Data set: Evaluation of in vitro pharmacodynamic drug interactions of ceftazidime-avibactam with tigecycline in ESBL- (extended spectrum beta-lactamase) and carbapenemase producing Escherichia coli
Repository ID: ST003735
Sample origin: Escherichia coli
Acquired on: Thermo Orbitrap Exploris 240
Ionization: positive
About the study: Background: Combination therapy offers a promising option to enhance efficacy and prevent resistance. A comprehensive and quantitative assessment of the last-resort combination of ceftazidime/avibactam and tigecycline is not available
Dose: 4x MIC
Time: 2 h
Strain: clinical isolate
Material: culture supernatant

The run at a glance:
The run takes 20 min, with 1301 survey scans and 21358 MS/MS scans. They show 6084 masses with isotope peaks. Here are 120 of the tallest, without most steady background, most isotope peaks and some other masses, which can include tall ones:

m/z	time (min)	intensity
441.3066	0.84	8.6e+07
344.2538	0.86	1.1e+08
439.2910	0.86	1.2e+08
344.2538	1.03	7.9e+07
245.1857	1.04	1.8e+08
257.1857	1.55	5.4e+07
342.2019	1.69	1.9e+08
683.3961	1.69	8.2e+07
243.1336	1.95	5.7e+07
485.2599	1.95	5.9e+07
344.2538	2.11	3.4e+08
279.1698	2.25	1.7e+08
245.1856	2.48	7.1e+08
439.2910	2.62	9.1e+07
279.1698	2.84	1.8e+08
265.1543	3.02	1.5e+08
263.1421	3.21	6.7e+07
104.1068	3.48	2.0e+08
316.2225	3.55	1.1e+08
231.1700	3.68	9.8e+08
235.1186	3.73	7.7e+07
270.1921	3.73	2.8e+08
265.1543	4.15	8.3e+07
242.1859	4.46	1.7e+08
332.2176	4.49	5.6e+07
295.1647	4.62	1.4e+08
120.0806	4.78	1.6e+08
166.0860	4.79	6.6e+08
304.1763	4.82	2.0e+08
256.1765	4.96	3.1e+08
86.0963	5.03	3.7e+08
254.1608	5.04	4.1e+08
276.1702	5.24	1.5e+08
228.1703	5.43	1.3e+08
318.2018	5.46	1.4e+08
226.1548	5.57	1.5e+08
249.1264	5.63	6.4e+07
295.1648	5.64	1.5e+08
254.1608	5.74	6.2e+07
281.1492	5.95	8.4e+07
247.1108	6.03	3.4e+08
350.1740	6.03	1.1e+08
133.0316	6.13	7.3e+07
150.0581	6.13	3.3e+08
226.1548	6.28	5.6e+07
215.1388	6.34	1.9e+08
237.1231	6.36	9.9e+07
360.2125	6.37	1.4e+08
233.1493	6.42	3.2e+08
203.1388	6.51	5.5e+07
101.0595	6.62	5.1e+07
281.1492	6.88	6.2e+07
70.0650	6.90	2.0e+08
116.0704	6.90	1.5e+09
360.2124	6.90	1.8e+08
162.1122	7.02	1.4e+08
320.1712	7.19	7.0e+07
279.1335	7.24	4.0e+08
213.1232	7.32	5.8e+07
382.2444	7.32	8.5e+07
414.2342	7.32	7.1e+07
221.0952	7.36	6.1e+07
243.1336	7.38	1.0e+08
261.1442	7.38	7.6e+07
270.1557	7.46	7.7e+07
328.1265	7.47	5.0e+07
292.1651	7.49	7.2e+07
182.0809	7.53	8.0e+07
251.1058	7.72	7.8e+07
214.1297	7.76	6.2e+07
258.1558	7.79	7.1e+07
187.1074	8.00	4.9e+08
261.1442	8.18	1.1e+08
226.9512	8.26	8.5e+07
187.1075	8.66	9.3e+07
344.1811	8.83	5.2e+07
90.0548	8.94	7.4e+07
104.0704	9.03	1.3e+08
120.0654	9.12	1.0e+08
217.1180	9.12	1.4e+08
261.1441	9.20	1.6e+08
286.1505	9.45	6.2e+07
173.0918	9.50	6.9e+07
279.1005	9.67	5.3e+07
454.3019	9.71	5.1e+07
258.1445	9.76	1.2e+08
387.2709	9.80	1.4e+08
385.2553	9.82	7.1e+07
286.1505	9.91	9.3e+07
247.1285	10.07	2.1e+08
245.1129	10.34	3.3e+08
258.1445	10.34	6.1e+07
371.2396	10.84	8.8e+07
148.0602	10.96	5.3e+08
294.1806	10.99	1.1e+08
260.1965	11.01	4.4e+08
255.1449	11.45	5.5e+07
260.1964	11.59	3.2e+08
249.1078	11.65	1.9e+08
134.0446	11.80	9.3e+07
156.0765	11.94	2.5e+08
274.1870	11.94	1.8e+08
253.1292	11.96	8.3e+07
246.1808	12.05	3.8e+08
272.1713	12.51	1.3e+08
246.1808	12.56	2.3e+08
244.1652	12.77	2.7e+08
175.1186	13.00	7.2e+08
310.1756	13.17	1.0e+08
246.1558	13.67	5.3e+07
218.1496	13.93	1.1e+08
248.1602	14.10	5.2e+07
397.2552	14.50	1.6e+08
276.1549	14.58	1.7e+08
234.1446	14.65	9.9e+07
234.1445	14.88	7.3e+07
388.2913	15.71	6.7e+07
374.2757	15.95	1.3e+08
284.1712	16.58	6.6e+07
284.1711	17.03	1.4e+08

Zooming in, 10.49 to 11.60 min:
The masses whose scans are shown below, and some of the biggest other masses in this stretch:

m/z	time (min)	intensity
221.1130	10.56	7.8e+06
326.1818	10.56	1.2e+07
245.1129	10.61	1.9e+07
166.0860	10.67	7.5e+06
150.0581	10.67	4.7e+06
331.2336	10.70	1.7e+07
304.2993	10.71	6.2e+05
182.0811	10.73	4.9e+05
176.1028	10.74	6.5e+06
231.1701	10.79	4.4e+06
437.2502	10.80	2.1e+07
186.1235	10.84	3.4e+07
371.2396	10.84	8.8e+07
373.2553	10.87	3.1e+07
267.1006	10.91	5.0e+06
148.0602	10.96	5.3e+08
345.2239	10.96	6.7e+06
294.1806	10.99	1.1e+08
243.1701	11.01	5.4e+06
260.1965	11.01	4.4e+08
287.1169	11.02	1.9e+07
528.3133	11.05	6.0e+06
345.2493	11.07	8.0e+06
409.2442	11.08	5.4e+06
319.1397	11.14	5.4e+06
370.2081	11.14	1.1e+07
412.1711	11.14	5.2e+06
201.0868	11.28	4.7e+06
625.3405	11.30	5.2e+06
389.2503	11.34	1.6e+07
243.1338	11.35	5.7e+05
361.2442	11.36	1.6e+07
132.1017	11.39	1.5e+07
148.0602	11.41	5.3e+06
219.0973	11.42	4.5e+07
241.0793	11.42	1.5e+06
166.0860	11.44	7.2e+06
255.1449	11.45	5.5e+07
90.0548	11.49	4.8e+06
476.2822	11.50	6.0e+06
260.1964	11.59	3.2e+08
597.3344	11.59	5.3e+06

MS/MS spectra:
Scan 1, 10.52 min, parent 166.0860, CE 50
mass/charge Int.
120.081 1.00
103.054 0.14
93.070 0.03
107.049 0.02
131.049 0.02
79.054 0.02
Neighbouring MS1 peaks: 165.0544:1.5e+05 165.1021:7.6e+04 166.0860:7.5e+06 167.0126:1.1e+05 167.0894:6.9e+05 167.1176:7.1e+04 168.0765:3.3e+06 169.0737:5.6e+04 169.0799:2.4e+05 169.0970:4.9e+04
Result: Level 2: Phenylalanine | C9H11NO2 | [M+H]+ | NC(Cc1ccccc1)C(=O)O. Compound class: Carboxylic acids and derivatives.
Annotated peaks: m/z 79.054 C6H7+ (loss of C3H5NO2); m/z 93.070 C7H9+ (loss of C2H3NO2); m/z 103.054 C8H7+ (loss of CH5NO2); m/z 107.049 C7H7O+ (loss of C2H5NO); m/z 120.081 C8H10N+ (loss of CH2O2); m/z 131.049 C9H7O+ (loss of H2O + NH3)

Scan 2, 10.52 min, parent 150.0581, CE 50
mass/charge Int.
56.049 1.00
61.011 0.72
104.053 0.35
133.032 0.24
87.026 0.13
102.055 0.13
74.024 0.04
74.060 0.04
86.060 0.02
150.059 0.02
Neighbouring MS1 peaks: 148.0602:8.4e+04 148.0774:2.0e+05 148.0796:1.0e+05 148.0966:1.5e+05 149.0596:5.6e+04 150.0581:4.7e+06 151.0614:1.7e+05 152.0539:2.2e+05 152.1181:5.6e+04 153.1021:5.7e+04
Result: Methionine, C5H11NO2S, [M+H]+, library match (level 2). SMILES CSCCC(N)C(=O)O. Compound class: Carboxylic acids and derivatives.
Annotated peaks: m/z 56.049 C3H6N+ (loss of C2H6O2S); m/z 61.011 C2H5S+ (loss of C3H7NO2); m/z 74.024 C2H4NO2+ (loss of C3H8S); m/z 74.060 C3H8NO+ (loss of C2H4OS); m/z 87.026 C4H7S+ (loss of CH5NO2); m/z 102.055 C4H8NO2+ (loss of CH4S); m/z 104.053 C4H10NS+ (loss of CH2O2); m/z 133.032 C5H9O2S+ (loss of NH3); m/z 150.059 C5H12NO2S+ (precursor)

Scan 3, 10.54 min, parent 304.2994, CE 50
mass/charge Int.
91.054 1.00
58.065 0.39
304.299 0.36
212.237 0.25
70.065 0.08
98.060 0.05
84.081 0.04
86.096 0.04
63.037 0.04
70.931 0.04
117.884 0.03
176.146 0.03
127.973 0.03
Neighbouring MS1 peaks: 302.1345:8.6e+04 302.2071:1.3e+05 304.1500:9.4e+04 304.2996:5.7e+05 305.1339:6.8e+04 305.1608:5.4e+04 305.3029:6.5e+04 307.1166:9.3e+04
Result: Composition C21H38N+; not identified further. Likely class: Benzene and substituted derivatives.
Annotated peaks: m/z 58.065 C3H8N+; m/z 70.065 C4H8N+; m/z 91.054 C7H7+; m/z 212.237 C14H30N+ (loss of C7H8); m/z 304.299 C21H38N+ (precursor)

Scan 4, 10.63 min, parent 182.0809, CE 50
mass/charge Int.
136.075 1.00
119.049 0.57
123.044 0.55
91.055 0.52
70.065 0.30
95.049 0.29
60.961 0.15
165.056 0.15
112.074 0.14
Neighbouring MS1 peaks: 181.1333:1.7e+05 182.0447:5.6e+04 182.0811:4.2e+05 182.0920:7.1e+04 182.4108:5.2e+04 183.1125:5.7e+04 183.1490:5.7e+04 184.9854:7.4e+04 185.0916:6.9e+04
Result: Tyrosine, C9H11NO3, [M+H]+, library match (level 2). SMILES NC(Cc1ccc(O)cc1)C(=O)O. Class: Carboxylic acids and derivatives.
Annotated peaks: m/z 91.055 C7H7+ (loss of C2H5NO3); m/z 95.049 C6H7O+ (loss of C3H5NO2); m/z 119.049 C8H7O+ (loss of CH5NO2); m/z 123.044 C7H7O2+ (loss of C2H5NO); m/z 136.075 C8H10NO+ (loss of CH2O2)

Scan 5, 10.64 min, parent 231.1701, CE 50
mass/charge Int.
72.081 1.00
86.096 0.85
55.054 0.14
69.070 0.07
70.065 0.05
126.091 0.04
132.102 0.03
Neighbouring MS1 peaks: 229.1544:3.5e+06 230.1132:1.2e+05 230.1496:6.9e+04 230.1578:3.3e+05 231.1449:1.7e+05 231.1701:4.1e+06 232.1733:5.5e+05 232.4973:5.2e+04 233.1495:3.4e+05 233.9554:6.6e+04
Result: Neutral formula C11H22N2O3 ([M+H]+); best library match ValylIsoleucine, SMILES CCC(C)C(NC(=O)C(N)C(C)C)C(=O)O. No standard was run, so an isomer is possible. (Organic acids and derivatives > Carboxylic acids and derivatives).
Annotated peaks: m/z 55.054 C4H7+; m/z 70.065 C4H8N+; m/z 72.081 C4H10N+; m/z 86.096 C5H12N+; m/z 132.102 C6H14NO2+ (loss of C5H9NO)

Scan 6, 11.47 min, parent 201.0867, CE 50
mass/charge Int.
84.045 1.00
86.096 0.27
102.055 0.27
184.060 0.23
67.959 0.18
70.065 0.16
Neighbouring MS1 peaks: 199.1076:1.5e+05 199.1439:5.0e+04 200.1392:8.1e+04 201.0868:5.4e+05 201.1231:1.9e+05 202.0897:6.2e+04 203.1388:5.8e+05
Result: Composition C8H13N2O4+; not identified further.
Candidates, with the chance of each: 4-amino-5-oxo-5-(prop-2-enoylamino)pentanoic acid, C=CC(=O)NC(=O)C(N)CCC(=O)O as [M+H]+ (0.06); 5-amino-5-oxo-2-(prop-2-enoylamino)pentanoic acid, C=CC(=O)NC(CCC(N)=O)C(=O)O as [M+H]+ (0.03); Alanine glutamate, CC(N)C(=O)NC(CCC(=O)O)C(=O)O as [M+H-H2O]+ (0.03); other (0.88)
Annotated peaks: m/z 70.065 C4H8N+; m/z 84.045 C4H6NO+; m/z 86.096 C5H12N+; m/z 102.055 C4H8NO2+ (loss of C4H5NO2); m/z 184.060 C8H10NO4+ (loss of NH3)

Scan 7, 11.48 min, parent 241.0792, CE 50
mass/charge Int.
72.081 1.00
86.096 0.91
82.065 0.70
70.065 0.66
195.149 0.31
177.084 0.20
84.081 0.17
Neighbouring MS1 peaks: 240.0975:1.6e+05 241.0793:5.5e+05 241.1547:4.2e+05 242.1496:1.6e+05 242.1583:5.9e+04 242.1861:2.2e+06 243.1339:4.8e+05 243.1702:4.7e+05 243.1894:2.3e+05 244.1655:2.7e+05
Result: Composition C8H14N2NaO5+; not identified further. Likely class: Carboxylic acids and derivatives.
Candidates for C8H14N2O5 [M+Na]+, with the chance of each: Alanine glutamate, CC(N)C(=O)NC(CCC(=O)O)C(=O)O (0.24); other (0.76)
Annotated peaks: m/z 70.065 C4H8N+; m/z 72.081 C4H10N+; m/z 82.065 C5H8N+; m/z 84.081 C5H10N+; m/z 86.096 C5H12N+

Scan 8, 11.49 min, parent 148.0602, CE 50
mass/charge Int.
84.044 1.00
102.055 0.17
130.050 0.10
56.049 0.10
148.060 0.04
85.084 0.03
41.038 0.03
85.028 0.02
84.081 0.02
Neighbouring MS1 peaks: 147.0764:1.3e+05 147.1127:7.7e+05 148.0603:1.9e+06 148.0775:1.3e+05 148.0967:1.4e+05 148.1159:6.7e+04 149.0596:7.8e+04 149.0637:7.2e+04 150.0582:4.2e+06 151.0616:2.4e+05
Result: C5H9NO4, seen as [M+H]+. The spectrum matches glutamic acid, NC(CCC(=O)O)C(=O)O (MSI level 2). (Carboxylic acids and derivatives).
Annotated peaks: m/z 56.049 C3H6N+ (loss of C2H4O4); m/z 84.044 C4H6NO+ (loss of CH2O2 + H2O); m/z 85.028 C4H5O2+ (loss of CH5NO2); m/z 102.055 C4H8NO2+ (loss of CH2O2); m/z 130.050 C5H8NO3+ (loss of H2O); m/z 148.060 C5H10NO4+ (precursor)

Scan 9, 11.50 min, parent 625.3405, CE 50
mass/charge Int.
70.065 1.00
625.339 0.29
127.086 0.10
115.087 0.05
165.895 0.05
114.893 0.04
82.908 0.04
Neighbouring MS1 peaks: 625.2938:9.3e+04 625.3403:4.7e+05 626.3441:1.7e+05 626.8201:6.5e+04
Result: Composition C26H45N10O8+; not identified further. Likely class: Polypeptides.
Annotated peaks: m/z 70.065 C4H8N+; m/z 115.087 C5H11N2O+; m/z 127.086 C6H11N2O+; m/z 625.339 C26H45N10O8+ (precursor)

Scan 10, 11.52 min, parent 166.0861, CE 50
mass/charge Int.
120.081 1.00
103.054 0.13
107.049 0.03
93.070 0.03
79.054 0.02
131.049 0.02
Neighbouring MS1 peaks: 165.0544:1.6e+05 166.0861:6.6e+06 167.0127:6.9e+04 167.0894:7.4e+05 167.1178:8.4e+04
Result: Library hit: Phenylalanine; C9H11NO2; [M+H]+; NC(Cc1ccccc1)C(=O)O. Stereochemistry is not determined. Belongs to Carboxylic acids and derivatives.
Annotated peaks: m/z 79.054 C6H7+ (loss of C3H5NO2); m/z 93.070 C7H9+ (loss of C2H3NO2); m/z 103.054 C8H7+ (loss of CH5NO2); m/z 107.049 C7H7O+ (loss of C2H5NO); m/z 120.081 C8H10N+ (loss of CH2O2); m/z 131.049 C9H7O+ (loss of H2O + NH3)

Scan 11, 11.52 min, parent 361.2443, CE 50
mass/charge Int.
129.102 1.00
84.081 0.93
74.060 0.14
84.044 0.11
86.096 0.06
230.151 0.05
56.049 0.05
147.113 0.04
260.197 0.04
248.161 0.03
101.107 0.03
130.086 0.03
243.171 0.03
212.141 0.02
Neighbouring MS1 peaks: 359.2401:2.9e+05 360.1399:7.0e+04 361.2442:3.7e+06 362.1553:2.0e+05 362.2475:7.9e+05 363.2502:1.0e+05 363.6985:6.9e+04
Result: Ion C16H33N4O5+, likely [M+H]+ of C16H32N4O5; structure open. Likely class: Polypeptides.
Candidates for C16H32N4O5 [M+H]+, with the chance of each: Thr-Lys-Leu, CC(C)CC(NC(=O)C(CCCCN)NC(=O)C(N)C(C)O)C(=O)O (0.27); Thr-Lys-Ile, CCC(C)C(NC(=O)C(CCCCN)NC(=O)C(N)C(C)O)C(=O)O (0.05); other (0.68)
Annotated peaks: m/z 56.049 C3H6N+; m/z 74.060 C3H8NO+; m/z 84.044 C4H6NO+; m/z 84.081 C5H10N+; m/z 86.096 C5H12N+; m/z 129.102 C6H13N2O+; m/z 147.113 C6H15N2O2+; m/z 260.197 C12H26N3O3+

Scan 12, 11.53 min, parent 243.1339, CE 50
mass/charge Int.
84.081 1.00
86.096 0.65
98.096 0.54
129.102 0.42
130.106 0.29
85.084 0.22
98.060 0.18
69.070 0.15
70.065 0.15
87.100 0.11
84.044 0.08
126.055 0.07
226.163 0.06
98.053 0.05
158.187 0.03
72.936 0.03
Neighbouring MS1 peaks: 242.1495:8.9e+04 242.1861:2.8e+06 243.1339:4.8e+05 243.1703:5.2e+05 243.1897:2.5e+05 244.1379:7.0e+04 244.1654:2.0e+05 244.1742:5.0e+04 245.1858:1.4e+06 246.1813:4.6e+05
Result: Composition C11H19N2O4+; not identified further.
Annotated peaks: m/z 69.070 C5H9+; m/z 70.065 C4H8N+; m/z 84.044 C4H6NO+; m/z 84.081 C5H10N+; m/z 86.096 C5H12N+; m/z 98.060 C5H8NO+; m/z 98.096 C6H12N+; m/z 126.055 C6H8NO2+; m/z 129.102 C6H13N2O+

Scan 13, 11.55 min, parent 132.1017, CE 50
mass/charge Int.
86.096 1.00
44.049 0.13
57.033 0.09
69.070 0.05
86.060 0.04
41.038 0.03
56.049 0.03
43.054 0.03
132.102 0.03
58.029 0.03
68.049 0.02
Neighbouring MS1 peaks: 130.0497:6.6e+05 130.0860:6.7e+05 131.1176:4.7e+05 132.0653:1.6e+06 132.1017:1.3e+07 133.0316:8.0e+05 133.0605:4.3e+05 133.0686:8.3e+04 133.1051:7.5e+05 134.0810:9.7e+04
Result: C6H13NO2, [M+H]+: Leucine or an isomer (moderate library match). CC(C)CC(N)C(=O)O Alternative with the same formula: Norleucine (CCCCC(N)C(=O)O). (Carboxylic acids and derivatives).
Annotated peaks: m/z 41.038 C3H5+ (loss of C3H9NO2); m/z 43.054 C3H7+ (loss of C3H7NO2); m/z 44.049 C2H6N+ (loss of C4H8O2); m/z 69.070 C5H9+ (loss of CH5NO2); m/z 86.096 C5H12N+ (loss of CH2O2); m/z 132.102 C6H14NO2+ (precursor)

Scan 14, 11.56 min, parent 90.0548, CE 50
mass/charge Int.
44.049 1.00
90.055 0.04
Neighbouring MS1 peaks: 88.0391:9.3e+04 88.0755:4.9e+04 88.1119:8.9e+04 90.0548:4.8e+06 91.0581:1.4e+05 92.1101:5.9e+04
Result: Composition C3H8NO2+; not identified further. Likely class: Carboxylic acids and derivatives. Possibly formed in the source.
Annotated peaks: m/z 44.049 C2H6N+ (loss of CH2O2); m/z 90.055 C3H8NO2+ (precursor)

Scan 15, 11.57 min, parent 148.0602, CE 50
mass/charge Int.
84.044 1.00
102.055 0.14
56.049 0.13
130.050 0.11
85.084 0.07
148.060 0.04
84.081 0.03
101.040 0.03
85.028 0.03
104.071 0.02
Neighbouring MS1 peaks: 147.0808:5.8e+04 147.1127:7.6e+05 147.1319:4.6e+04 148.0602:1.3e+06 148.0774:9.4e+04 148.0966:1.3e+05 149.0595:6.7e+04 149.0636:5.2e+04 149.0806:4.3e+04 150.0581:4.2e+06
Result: Composition C5H10NO4+; not identified further. Likely class: Carboxylic acids and derivatives. Possibly formed in the source.
Annotated peaks: m/z 56.049 C3H6N+ (loss of C2H4O4); m/z 84.044 C4H6NO+ (loss of CH2O2 + H2O); m/z 102.055 C4H8NO2+ (loss of CH2O2); m/z 130.050 C5H8NO3+ (loss of H2O); m/z 148.060 C5H10NO4+ (precursor)

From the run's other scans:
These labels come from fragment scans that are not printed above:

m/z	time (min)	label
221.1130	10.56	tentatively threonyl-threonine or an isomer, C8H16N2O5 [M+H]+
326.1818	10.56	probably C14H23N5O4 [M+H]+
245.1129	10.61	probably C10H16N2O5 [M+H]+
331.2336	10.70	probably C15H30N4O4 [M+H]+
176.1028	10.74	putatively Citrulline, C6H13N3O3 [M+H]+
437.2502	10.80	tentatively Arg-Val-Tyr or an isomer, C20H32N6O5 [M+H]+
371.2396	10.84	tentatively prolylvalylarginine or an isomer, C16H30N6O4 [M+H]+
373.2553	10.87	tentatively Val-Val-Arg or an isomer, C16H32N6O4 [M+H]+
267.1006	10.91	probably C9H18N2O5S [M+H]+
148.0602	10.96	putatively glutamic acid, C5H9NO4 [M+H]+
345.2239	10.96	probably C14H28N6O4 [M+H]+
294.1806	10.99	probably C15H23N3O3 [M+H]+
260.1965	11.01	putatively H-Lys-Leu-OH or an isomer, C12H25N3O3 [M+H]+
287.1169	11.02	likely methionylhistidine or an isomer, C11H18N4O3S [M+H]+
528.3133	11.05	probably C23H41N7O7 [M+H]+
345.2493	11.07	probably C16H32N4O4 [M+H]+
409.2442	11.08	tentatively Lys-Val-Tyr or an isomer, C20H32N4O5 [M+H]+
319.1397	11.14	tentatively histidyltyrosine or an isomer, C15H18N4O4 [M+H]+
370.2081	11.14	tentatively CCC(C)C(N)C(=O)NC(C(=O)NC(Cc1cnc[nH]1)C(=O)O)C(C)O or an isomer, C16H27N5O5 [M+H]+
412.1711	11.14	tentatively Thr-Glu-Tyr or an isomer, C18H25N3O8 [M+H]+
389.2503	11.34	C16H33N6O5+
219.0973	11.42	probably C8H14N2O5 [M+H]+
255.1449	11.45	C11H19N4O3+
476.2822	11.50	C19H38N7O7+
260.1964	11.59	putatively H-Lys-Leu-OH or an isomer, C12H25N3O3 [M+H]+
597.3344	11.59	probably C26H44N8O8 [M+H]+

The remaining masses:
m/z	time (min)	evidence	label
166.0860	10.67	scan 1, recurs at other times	putatively Phenylalanine, C9H11NO2 [M+H]+ (perhaps background, or a peak's tail)
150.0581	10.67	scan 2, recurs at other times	putatively Methionine, C5H11NO2S [M+H]+ (perhaps background, or a peak's tail)
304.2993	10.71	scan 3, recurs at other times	C21H38N+ (perhaps background, or a peak's tail)
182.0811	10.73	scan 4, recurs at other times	putatively Tyrosine, C9H11NO3 [M+H]+ (perhaps background, or a peak's tail)
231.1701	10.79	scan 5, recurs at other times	putatively ValylIsoleucine or an isomer, C11H22N2O3 [M+H]+ (perhaps background, or a peak's tail)
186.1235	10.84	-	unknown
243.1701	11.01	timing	probably [M+H-NH3]+ of the molecule that gives 260.1965 (putatively H-Lys-Leu-OH or an isomer)
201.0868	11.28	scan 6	C8H13N2O4+
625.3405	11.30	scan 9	C26H45N10O8+
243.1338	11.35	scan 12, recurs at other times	C11H19N2O4+ (perhaps background, or a peak's tail)
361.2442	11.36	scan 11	probably C16H32N4O5 [M+H]+
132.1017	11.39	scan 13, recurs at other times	tentatively Leucine or an isomer, C6H13NO2 [M+H]+ (perhaps background, or a peak's tail)
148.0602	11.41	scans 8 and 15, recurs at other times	putatively glutamic acid, C5H9NO4 [M+H]+ (perhaps background, or a peak's tail)
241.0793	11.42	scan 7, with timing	probably [M+Na]+ of the molecule that gives 219.0973 (C8H14N2O5)
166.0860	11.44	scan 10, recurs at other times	putatively Phenylalanine, C9H11NO2 [M+H]+ (perhaps background, or a peak's tail)
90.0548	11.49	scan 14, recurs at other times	C3H8NO2+ (perhaps background, or a peak's tail)

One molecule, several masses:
- At 11.01 min, 2 masses probably come from one molecule, putatively H-Lys-Leu-OH or an isomer (C12H25N3O3): 260.1965 [M+H]+ and 243.1701 [M+H-NH3]+.
- At 11.42 min, 2 masses probably come from one molecule, C8H14N2O5: 219.0973 [M+H]+ and 241.0793 [M+Na]+.